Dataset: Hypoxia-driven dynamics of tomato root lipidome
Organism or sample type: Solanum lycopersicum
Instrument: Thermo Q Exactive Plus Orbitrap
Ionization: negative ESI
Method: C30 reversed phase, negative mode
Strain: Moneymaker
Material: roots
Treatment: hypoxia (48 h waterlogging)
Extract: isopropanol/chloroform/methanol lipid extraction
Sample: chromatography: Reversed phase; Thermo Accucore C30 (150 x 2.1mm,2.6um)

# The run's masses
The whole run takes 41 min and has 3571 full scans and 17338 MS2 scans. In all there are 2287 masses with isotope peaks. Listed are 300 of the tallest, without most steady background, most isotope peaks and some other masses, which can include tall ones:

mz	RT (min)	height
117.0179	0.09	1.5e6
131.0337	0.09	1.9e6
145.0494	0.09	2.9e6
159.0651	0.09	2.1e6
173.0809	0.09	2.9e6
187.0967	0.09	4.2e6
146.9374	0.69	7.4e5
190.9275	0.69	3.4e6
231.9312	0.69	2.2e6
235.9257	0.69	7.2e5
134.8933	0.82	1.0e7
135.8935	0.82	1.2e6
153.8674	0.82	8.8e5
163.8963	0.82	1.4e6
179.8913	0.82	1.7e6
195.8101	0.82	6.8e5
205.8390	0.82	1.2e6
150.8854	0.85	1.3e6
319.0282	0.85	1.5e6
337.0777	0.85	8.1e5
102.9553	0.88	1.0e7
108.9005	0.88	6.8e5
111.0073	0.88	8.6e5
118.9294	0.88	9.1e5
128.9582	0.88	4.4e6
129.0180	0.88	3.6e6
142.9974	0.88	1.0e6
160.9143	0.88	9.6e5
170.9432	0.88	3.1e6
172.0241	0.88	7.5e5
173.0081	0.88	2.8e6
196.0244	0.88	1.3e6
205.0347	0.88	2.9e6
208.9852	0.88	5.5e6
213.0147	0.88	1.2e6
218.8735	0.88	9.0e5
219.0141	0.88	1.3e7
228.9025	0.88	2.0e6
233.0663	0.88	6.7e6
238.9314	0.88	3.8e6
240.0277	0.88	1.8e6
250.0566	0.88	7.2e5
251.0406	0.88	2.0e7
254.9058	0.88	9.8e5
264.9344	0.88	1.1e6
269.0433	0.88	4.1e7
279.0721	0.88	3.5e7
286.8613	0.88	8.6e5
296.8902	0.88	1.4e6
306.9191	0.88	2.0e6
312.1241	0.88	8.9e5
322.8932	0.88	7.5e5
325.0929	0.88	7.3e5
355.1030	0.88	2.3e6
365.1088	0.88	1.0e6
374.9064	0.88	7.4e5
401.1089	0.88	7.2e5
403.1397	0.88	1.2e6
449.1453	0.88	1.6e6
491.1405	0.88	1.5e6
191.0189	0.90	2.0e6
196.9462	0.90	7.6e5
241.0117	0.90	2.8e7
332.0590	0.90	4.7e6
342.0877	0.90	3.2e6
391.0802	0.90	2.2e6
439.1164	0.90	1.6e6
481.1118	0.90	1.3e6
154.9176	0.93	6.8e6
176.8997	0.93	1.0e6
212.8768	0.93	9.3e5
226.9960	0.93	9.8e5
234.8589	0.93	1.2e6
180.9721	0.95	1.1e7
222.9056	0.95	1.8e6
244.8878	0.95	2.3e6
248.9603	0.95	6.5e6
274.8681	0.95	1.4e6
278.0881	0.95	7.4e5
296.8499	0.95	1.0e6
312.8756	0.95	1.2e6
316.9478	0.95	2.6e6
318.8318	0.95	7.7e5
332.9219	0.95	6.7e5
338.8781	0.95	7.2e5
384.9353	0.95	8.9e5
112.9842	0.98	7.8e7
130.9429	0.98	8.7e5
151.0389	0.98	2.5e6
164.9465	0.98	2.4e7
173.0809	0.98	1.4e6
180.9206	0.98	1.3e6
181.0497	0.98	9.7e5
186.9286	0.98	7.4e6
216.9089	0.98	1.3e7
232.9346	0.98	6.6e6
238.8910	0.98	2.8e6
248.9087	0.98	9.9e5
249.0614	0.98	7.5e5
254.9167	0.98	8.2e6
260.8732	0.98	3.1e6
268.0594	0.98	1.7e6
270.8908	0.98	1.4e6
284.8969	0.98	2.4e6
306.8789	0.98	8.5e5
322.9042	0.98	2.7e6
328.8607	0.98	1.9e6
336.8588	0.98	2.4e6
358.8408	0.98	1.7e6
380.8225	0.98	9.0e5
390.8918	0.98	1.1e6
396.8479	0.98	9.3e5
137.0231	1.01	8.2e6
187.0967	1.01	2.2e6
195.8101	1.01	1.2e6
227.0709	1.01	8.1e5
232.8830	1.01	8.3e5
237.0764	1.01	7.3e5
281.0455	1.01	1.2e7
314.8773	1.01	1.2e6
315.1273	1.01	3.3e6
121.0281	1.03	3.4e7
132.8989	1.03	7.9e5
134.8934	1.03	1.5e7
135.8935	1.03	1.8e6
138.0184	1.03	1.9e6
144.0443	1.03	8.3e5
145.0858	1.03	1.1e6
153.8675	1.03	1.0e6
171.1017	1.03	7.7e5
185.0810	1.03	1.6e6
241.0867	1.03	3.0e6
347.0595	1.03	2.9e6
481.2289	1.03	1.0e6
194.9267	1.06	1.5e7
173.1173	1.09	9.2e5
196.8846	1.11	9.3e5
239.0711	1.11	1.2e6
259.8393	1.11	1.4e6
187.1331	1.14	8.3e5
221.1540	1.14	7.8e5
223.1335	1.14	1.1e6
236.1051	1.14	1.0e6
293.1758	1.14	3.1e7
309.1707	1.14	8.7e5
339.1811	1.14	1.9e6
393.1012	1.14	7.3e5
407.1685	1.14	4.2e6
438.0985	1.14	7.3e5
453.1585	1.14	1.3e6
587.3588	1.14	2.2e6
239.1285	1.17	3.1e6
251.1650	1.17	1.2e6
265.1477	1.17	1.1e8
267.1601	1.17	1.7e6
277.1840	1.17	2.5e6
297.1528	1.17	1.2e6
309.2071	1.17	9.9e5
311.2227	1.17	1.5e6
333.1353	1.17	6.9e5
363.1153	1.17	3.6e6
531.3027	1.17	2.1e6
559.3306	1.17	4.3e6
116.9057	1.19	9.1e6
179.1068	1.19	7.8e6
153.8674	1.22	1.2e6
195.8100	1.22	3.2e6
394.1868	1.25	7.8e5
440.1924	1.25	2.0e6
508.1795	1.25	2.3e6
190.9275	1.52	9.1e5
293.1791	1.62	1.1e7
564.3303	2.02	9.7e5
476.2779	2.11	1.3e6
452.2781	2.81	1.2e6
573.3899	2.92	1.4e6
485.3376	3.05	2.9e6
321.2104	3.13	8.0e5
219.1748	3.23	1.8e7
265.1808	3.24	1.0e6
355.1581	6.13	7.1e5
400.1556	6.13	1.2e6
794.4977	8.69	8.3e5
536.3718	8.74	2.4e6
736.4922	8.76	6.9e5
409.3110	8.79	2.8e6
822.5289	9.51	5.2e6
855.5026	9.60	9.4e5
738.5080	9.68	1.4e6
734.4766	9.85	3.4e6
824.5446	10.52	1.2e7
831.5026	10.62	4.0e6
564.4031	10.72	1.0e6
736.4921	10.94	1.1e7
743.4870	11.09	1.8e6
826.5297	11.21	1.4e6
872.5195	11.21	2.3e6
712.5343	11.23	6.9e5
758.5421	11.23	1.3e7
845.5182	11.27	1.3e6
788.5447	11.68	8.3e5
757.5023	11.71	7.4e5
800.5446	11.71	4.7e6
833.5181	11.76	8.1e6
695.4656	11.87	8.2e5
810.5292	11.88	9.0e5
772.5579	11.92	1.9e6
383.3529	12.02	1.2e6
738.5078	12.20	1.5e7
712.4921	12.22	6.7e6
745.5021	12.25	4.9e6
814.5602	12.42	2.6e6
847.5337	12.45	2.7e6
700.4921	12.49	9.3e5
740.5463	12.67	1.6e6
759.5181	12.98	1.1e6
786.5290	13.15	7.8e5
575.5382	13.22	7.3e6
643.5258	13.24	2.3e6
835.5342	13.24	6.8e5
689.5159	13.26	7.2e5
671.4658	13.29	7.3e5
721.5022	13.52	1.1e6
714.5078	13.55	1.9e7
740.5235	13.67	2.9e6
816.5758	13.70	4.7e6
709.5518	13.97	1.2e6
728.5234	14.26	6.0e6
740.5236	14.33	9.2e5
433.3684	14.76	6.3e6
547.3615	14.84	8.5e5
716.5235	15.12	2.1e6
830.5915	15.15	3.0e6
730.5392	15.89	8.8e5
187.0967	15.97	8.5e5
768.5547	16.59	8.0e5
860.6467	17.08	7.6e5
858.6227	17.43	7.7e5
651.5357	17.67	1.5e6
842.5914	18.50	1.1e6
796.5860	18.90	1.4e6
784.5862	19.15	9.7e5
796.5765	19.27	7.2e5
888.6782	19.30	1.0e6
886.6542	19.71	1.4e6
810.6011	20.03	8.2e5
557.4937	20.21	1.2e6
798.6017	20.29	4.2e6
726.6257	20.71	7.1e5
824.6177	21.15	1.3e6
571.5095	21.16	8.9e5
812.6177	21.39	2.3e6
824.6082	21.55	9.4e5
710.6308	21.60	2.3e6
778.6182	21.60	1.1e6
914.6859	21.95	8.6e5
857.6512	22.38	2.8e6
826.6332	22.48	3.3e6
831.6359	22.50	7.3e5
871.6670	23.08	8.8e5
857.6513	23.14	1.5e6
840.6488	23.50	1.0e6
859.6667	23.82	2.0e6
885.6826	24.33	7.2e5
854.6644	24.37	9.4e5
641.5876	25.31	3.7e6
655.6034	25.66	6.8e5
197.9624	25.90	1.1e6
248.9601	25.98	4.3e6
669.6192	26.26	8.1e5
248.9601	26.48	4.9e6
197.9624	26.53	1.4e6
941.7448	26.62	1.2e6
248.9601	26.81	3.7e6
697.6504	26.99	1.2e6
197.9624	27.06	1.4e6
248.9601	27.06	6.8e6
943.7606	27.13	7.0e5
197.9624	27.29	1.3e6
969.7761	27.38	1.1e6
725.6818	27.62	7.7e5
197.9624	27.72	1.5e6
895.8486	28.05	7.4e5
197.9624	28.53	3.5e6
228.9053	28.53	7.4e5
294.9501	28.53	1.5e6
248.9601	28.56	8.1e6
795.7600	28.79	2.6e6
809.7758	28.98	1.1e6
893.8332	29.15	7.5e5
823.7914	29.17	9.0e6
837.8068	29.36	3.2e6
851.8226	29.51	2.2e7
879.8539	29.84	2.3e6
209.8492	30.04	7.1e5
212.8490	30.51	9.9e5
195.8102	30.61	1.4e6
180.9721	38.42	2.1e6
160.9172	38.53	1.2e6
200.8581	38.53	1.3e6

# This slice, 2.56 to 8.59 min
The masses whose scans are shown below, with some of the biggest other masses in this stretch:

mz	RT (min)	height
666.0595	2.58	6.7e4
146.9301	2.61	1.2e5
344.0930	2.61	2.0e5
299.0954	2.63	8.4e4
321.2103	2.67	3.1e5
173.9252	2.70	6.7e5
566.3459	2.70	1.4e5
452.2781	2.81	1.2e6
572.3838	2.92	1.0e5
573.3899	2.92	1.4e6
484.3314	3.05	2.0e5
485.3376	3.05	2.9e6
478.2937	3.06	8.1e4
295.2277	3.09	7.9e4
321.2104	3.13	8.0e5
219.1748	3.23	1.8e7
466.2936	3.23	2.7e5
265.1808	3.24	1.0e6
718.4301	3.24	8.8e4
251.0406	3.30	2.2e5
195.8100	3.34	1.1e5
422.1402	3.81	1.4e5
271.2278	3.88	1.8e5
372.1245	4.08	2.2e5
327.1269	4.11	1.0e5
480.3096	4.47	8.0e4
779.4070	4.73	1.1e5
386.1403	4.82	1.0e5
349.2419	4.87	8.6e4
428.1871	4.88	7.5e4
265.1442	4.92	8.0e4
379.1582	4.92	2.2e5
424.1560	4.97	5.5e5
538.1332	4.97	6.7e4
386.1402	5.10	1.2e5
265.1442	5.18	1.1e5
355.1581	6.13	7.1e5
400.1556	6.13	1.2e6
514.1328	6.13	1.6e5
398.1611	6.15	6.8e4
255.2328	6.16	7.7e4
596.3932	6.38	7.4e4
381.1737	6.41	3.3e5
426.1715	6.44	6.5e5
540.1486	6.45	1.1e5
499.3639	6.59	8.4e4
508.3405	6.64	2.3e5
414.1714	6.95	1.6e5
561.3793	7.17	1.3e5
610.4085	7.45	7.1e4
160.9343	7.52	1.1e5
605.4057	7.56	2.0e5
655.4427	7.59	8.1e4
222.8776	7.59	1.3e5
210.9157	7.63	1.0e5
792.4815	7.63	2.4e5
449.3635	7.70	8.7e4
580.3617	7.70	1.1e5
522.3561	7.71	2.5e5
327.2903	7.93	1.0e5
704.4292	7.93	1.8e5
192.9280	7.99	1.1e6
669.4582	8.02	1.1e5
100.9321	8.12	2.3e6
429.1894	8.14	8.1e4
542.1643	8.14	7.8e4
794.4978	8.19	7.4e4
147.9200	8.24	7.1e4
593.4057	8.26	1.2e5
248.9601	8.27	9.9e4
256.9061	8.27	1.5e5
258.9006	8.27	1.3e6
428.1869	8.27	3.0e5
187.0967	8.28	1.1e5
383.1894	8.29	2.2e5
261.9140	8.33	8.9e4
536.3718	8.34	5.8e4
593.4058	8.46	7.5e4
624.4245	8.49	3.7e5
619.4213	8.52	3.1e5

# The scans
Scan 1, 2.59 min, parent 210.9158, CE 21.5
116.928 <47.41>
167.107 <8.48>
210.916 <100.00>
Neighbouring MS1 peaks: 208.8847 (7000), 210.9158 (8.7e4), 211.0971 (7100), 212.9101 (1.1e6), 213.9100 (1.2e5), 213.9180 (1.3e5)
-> Reads as inorganic or metal-containing ion. This scan alone may not settle the call. (p = 0.78)

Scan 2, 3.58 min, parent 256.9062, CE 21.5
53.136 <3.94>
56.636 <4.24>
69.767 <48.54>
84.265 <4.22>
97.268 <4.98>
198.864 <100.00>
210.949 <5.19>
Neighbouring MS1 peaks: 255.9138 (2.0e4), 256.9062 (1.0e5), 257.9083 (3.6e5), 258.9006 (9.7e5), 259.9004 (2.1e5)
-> Reads as inorganic or metal-containing ion. This scan alone may not settle the call. (p = 0.78)

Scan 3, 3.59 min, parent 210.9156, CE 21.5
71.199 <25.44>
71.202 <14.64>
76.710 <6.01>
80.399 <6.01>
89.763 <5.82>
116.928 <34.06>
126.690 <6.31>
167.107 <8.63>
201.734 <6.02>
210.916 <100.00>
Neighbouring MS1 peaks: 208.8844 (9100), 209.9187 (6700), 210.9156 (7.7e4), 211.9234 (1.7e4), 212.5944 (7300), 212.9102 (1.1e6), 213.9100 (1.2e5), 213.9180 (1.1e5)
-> Reads as inorganic or metal-containing ion. This scan alone may not settle the call. (p = 0.78)

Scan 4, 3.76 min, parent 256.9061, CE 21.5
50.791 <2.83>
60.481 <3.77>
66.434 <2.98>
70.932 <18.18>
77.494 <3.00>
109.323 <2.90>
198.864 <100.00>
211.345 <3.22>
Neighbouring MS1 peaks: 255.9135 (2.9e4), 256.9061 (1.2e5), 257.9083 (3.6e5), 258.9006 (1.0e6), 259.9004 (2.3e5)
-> Reads as inorganic or metal-containing ion. This scan alone may not settle the call. (p = 0.78)

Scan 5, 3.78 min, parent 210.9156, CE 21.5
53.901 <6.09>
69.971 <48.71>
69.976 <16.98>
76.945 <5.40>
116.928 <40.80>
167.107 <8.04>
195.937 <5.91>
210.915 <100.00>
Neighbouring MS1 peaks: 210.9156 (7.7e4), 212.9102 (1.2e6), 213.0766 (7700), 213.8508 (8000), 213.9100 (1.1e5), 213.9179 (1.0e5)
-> Reads as inorganic or metal-containing ion. (p = 0.80)

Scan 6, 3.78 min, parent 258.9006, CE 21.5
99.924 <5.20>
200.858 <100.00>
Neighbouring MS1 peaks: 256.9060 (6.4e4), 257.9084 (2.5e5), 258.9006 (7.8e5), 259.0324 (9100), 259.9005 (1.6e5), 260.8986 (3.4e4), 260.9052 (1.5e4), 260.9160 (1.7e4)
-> Reads as inorganic or metal-containing ion. This scan alone may not settle the call. (p = 0.78)

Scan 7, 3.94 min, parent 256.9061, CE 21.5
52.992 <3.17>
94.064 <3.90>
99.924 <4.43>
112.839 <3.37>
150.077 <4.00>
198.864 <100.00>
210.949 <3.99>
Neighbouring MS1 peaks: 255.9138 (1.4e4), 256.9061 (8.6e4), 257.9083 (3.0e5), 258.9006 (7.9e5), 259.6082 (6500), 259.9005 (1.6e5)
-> Reads as inorganic or metal-containing ion. This scan alone may not settle the call. (p = 0.78)

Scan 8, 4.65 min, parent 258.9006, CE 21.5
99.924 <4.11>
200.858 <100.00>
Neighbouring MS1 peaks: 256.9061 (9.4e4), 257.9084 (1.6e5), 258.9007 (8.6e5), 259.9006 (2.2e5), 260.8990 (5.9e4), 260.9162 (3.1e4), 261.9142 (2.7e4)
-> Reads as inorganic or metal-containing ion. This scan alone may not settle the call. (p = 0.78)

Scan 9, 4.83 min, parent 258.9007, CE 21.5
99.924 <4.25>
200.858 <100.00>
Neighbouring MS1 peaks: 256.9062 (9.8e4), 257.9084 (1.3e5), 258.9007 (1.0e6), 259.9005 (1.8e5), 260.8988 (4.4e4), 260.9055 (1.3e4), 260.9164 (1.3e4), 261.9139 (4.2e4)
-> Reads as inorganic or metal-containing ion. This scan alone may not settle the call. (p = 0.78)

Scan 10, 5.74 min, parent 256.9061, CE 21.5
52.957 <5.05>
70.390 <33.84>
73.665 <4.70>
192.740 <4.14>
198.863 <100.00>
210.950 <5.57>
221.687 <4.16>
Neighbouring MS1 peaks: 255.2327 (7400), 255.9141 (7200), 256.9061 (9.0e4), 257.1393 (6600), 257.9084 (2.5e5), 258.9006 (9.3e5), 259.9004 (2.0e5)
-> Reads as inorganic or metal-containing ion. This scan alone may not settle the call. (p = 0.78)

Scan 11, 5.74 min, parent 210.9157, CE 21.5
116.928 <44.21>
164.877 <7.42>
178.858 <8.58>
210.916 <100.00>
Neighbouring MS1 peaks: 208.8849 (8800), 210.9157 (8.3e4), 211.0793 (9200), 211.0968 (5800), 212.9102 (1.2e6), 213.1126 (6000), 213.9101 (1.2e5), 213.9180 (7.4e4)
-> Reads as inorganic or metal-containing ion. This scan alone may not settle the call. (p = 0.78)

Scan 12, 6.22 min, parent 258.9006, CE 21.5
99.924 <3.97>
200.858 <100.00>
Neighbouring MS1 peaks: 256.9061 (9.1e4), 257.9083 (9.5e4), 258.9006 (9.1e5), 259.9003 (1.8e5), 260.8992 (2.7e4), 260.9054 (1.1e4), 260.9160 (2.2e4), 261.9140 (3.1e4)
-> Reads as inorganic or metal-containing ion. This scan alone may not settle the call. (p = 0.78)

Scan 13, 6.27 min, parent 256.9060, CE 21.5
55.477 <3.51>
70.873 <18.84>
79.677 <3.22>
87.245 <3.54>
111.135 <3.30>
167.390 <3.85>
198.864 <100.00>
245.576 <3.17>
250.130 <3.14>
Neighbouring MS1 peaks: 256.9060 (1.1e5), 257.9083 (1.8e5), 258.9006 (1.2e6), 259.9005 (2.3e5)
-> Reads as inorganic or metal-containing ion. This scan alone may not settle the call. (p = 0.78)

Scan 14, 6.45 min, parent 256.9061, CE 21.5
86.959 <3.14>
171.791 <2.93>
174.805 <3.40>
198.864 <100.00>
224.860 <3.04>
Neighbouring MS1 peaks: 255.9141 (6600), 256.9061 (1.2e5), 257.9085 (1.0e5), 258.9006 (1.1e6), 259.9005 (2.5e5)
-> Reads as inorganic or metal-containing ion. (p = 0.65)

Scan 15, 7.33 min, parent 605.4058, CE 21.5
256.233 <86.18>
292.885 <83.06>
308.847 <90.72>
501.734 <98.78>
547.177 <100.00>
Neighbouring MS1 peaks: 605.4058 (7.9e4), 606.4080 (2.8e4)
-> Best ion formula, uncertain: C35H57O8-. This scan alone may not settle the call. Much of the strong signal is not assigned to this ion.

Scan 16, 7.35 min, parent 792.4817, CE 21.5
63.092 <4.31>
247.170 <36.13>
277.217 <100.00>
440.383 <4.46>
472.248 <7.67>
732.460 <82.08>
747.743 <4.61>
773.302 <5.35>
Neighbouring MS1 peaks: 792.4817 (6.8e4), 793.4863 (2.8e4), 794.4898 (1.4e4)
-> [M+HCOO]- of PC 16:4_18:3, C42H70NO8P (rule-based lipid annotation).
Annotated peaks:
732.460 C41H67NO8P- loss of C2H4O2
472.248 C23H39NO7P-
277.217 C18H29O2-
247.170 C16H23O2-

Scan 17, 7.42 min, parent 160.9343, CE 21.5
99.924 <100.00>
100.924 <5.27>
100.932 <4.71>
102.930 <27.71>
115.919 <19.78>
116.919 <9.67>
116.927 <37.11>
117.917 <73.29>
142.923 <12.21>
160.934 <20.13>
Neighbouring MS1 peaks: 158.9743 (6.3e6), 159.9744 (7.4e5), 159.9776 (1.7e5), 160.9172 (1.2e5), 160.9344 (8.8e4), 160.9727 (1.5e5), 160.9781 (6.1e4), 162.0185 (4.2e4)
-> Reads as inorganic or metal-containing ion. (p = 0.80) The spectrum may be mixed.

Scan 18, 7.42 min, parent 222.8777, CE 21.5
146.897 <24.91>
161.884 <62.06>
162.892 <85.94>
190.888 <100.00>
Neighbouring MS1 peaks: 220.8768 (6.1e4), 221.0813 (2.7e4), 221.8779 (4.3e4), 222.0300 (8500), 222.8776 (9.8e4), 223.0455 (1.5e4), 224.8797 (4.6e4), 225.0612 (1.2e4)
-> Reads as inorganic or metal-containing ion. (p = 0.80)

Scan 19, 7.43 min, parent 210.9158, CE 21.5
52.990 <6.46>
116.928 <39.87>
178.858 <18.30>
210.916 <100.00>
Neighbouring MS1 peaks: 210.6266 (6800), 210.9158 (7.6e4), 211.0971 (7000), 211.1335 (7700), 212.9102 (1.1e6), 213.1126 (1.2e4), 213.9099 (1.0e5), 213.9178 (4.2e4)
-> Reads as inorganic or metal-containing ion. This scan alone may not settle the call. (p = 0.78)

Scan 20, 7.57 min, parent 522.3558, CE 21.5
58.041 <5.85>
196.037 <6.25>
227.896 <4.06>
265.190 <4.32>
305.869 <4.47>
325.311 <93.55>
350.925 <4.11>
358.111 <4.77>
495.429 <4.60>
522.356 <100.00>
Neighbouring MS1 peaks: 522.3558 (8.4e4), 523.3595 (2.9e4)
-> lysophosphatidylethanolamine; LPE 21:0; C26H54NO7P; [M-H]-. Branching and the place of the chain on the backbone are not determined.
Annotated peaks:
522.356 precursor
325.311 C21H41O2- loss of C5H12NO5P
196.037 C5H11NO5P-

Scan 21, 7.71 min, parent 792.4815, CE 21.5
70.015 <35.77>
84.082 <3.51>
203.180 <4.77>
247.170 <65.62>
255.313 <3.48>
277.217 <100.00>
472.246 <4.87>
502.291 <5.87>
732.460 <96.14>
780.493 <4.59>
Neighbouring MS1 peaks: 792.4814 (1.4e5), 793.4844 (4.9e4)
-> phosphatidylcholine; PC 16:4_18:3; C42H70NO8P; [M+HCOO]-.
Annotated peaks:
732.460 C41H67NO8P- loss of C2H4O2
472.246 C23H39NO7P-
277.217 C18H29O2-
247.170 C16H23O2-
203.180 C15H23-

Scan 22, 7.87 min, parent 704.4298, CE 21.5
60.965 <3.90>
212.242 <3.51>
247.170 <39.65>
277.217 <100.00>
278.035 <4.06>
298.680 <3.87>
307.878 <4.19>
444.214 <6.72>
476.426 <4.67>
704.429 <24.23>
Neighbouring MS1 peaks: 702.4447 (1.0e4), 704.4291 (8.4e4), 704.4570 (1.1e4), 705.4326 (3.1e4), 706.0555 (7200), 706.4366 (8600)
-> [M-H]- of PE 34:7, C39H64NO8P. (p = 0.98).
Annotated peaks:
704.429 precursor
476.426 C34H54N-
444.214 C21H35NO7P-
277.217 C18H29O2-
247.170 C16H23O2-

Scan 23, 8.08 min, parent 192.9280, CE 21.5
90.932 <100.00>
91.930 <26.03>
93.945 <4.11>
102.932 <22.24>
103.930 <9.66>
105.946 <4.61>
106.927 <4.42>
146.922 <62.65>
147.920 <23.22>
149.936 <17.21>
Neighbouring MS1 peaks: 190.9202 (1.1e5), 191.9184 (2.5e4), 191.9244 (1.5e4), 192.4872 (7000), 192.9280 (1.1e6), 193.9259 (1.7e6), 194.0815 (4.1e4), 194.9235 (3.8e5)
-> Reads as inorganic or metal-containing ion. (p = 0.80)

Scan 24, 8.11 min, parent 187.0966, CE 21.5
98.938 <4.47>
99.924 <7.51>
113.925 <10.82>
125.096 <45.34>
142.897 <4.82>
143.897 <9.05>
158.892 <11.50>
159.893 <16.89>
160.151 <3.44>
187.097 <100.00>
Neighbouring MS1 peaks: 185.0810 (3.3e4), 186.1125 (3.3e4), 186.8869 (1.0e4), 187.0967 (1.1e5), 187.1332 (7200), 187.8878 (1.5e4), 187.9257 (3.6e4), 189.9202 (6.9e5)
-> Reads as inorganic or metal-containing ion. This scan alone may not settle the call. (p = 0.78)

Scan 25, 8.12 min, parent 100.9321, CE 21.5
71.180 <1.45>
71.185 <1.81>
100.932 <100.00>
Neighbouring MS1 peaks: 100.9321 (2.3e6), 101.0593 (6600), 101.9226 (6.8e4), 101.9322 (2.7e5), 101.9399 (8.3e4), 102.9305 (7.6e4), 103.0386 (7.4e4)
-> Reads as inorganic or metal-containing ion. This scan alone may not settle the call. (p = 0.78)

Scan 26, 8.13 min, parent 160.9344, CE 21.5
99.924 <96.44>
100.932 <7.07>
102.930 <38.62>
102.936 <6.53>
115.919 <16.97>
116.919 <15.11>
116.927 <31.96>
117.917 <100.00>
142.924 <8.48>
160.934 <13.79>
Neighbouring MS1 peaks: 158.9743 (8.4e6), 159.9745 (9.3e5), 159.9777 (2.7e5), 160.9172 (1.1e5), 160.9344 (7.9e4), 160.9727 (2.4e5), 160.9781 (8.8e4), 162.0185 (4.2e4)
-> Reads as inorganic or metal-containing ion. (p = 0.80) The spectrum may be mixed.

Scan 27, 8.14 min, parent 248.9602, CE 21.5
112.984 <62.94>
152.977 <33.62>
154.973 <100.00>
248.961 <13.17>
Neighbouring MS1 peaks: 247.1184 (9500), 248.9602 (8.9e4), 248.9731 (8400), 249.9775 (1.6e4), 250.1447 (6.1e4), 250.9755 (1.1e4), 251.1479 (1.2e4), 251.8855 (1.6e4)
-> Reads as inorganic or metal-containing ion. (p = 0.80)

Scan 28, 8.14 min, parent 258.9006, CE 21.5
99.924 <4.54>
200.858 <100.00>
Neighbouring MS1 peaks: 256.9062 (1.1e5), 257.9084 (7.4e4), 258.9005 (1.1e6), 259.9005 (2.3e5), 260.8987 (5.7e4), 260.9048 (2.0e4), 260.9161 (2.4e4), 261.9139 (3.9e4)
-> Reads as inorganic or metal-containing ion. This scan alone may not settle the call. (p = 0.78)

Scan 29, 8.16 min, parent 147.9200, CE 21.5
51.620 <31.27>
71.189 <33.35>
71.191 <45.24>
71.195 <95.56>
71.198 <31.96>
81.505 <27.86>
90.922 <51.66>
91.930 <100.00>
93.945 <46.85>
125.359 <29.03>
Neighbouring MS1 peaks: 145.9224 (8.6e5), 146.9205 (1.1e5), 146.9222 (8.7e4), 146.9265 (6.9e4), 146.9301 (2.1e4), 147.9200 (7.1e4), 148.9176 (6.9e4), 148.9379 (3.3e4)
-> Reads as inorganic or metal-containing ion. This scan alone may not settle the call. (p = 0.78)

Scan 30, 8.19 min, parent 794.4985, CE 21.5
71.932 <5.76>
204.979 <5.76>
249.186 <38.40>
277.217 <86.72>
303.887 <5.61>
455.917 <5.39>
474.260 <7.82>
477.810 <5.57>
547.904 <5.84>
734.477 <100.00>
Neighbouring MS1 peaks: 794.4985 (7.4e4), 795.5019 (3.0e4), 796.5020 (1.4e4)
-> Level 3: PC 16:3_18:3 | C42H72NO8P | [M+HCOO]-. Double-bond positions are not determined.
Annotated peaks:
734.477 C41H69NO8P- loss of C2H4O2
277.217 C18H29O2-
249.186 C16H25O2-

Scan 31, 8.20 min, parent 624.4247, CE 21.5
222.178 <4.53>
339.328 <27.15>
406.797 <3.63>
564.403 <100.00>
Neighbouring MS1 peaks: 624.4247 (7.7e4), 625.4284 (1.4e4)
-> Ion formula C31H63NO9P-; adduct and structure open. (p = 0.97). Class: Glycerophospholipids.
Annotated peaks:
564.403 C29H59NO7P- loss of C2H4O2

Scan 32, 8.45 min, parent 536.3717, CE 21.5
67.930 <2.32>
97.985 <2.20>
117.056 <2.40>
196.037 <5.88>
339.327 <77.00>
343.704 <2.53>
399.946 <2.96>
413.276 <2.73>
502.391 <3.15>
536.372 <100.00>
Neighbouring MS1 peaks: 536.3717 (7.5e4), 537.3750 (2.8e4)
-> lysophosphatidylethanolamine; LPE 22:0; C27H56NO7P; [M-H]-.
Annotated peaks:
536.372 precursor
339.327 C22H43O2- loss of C5H12NO5P
196.037 C5H11NO5P-

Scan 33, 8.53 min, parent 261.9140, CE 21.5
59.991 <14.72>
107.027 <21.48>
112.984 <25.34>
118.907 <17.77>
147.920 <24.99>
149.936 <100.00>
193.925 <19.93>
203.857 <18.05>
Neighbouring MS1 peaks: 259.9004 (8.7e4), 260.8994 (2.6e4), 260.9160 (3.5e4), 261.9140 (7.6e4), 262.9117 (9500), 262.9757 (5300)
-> Reads as inorganic or metal-containing ion. (p = 0.80)

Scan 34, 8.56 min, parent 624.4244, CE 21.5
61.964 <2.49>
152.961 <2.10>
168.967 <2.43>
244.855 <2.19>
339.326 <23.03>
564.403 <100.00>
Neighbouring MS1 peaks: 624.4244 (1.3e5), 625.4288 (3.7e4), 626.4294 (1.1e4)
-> Fragments are those of a lysophosphatidylcholine. Mass fits LPC 22:0, C30H62NO7P, as [M+HCOO]-.
Annotated peaks:
564.403 C29H59NO7P- loss of C2H4O2
339.326 C22H43O2-

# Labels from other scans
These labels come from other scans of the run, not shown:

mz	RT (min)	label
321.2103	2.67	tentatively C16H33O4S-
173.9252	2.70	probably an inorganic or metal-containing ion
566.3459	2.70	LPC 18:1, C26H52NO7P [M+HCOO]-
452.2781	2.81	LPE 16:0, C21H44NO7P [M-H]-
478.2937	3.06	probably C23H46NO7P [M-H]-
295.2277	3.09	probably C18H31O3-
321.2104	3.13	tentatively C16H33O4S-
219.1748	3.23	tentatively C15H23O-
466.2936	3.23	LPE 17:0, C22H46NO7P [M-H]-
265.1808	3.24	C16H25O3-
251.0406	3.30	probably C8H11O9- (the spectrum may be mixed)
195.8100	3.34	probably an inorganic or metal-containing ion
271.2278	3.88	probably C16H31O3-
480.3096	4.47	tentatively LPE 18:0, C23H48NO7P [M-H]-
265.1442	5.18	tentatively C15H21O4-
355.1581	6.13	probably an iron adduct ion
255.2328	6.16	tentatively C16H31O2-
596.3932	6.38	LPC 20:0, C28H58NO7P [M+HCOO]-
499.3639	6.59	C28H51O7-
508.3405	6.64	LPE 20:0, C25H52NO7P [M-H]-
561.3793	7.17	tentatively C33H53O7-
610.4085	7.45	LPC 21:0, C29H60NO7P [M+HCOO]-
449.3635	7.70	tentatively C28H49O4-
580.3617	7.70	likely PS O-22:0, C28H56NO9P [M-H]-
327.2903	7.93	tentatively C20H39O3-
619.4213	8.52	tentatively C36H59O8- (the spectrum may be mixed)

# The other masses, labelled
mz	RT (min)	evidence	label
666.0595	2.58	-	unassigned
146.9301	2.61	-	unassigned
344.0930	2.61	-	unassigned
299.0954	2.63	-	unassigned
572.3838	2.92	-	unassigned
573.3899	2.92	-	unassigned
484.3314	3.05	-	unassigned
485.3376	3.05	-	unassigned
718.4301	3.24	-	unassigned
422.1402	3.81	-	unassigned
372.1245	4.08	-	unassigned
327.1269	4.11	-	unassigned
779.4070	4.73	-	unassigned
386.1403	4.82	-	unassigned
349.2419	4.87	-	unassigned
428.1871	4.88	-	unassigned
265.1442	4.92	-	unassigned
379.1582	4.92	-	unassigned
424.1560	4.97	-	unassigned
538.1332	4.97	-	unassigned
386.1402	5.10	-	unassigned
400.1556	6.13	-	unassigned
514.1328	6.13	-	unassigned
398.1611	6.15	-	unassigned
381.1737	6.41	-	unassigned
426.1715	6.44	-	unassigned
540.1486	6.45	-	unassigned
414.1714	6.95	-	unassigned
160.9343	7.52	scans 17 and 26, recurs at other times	probably an inorganic or metal-containing ion (perhaps background, or a peak's tail)
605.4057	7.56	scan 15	tentatively C35H57O8- (the spectrum may be mixed)
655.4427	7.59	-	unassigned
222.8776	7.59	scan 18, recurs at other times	probably an inorganic or metal-containing ion (perhaps background, or a peak's tail)
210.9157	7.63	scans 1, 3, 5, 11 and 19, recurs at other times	probably an inorganic or metal-containing ion (perhaps background, or a peak's tail)
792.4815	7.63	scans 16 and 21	PC 16:4_18:3, C42H70NO8P [M+HCOO]-
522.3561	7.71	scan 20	LPE 21:0, C26H54NO7P [M-H]-
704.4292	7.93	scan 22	PE 34:7, C39H64NO8P [M-H]-
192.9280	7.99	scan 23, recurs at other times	probably an inorganic or metal-containing ion (perhaps background, or a peak's tail)
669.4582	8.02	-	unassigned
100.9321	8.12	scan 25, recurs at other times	probably an inorganic or metal-containing ion (perhaps background, or a peak's tail)
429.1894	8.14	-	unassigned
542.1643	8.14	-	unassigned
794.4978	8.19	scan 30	PC 16:3_18:3, C42H72NO8P [M+HCOO]-
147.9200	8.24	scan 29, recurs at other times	probably an inorganic or metal-containing ion (perhaps background, or a peak's tail)
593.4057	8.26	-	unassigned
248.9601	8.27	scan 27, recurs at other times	probably an inorganic or metal-containing ion (perhaps background, or a peak's tail)
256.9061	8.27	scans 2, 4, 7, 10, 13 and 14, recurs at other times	probably an inorganic or metal-containing ion (perhaps background, or a peak's tail)
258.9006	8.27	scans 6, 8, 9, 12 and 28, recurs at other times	probably an inorganic or metal-containing ion (perhaps background, or a peak's tail)
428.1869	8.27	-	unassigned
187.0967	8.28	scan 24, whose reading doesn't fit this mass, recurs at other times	unassigned (perhaps background, or a peak's tail)
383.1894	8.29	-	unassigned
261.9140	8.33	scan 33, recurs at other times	probably an inorganic or metal-containing ion (perhaps background, or a peak's tail)
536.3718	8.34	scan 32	LPE 22:0, C27H56NO7P [M-H]-
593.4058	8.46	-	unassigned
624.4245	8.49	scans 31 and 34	LPC 22:0, C30H62NO7P [M+HCOO]-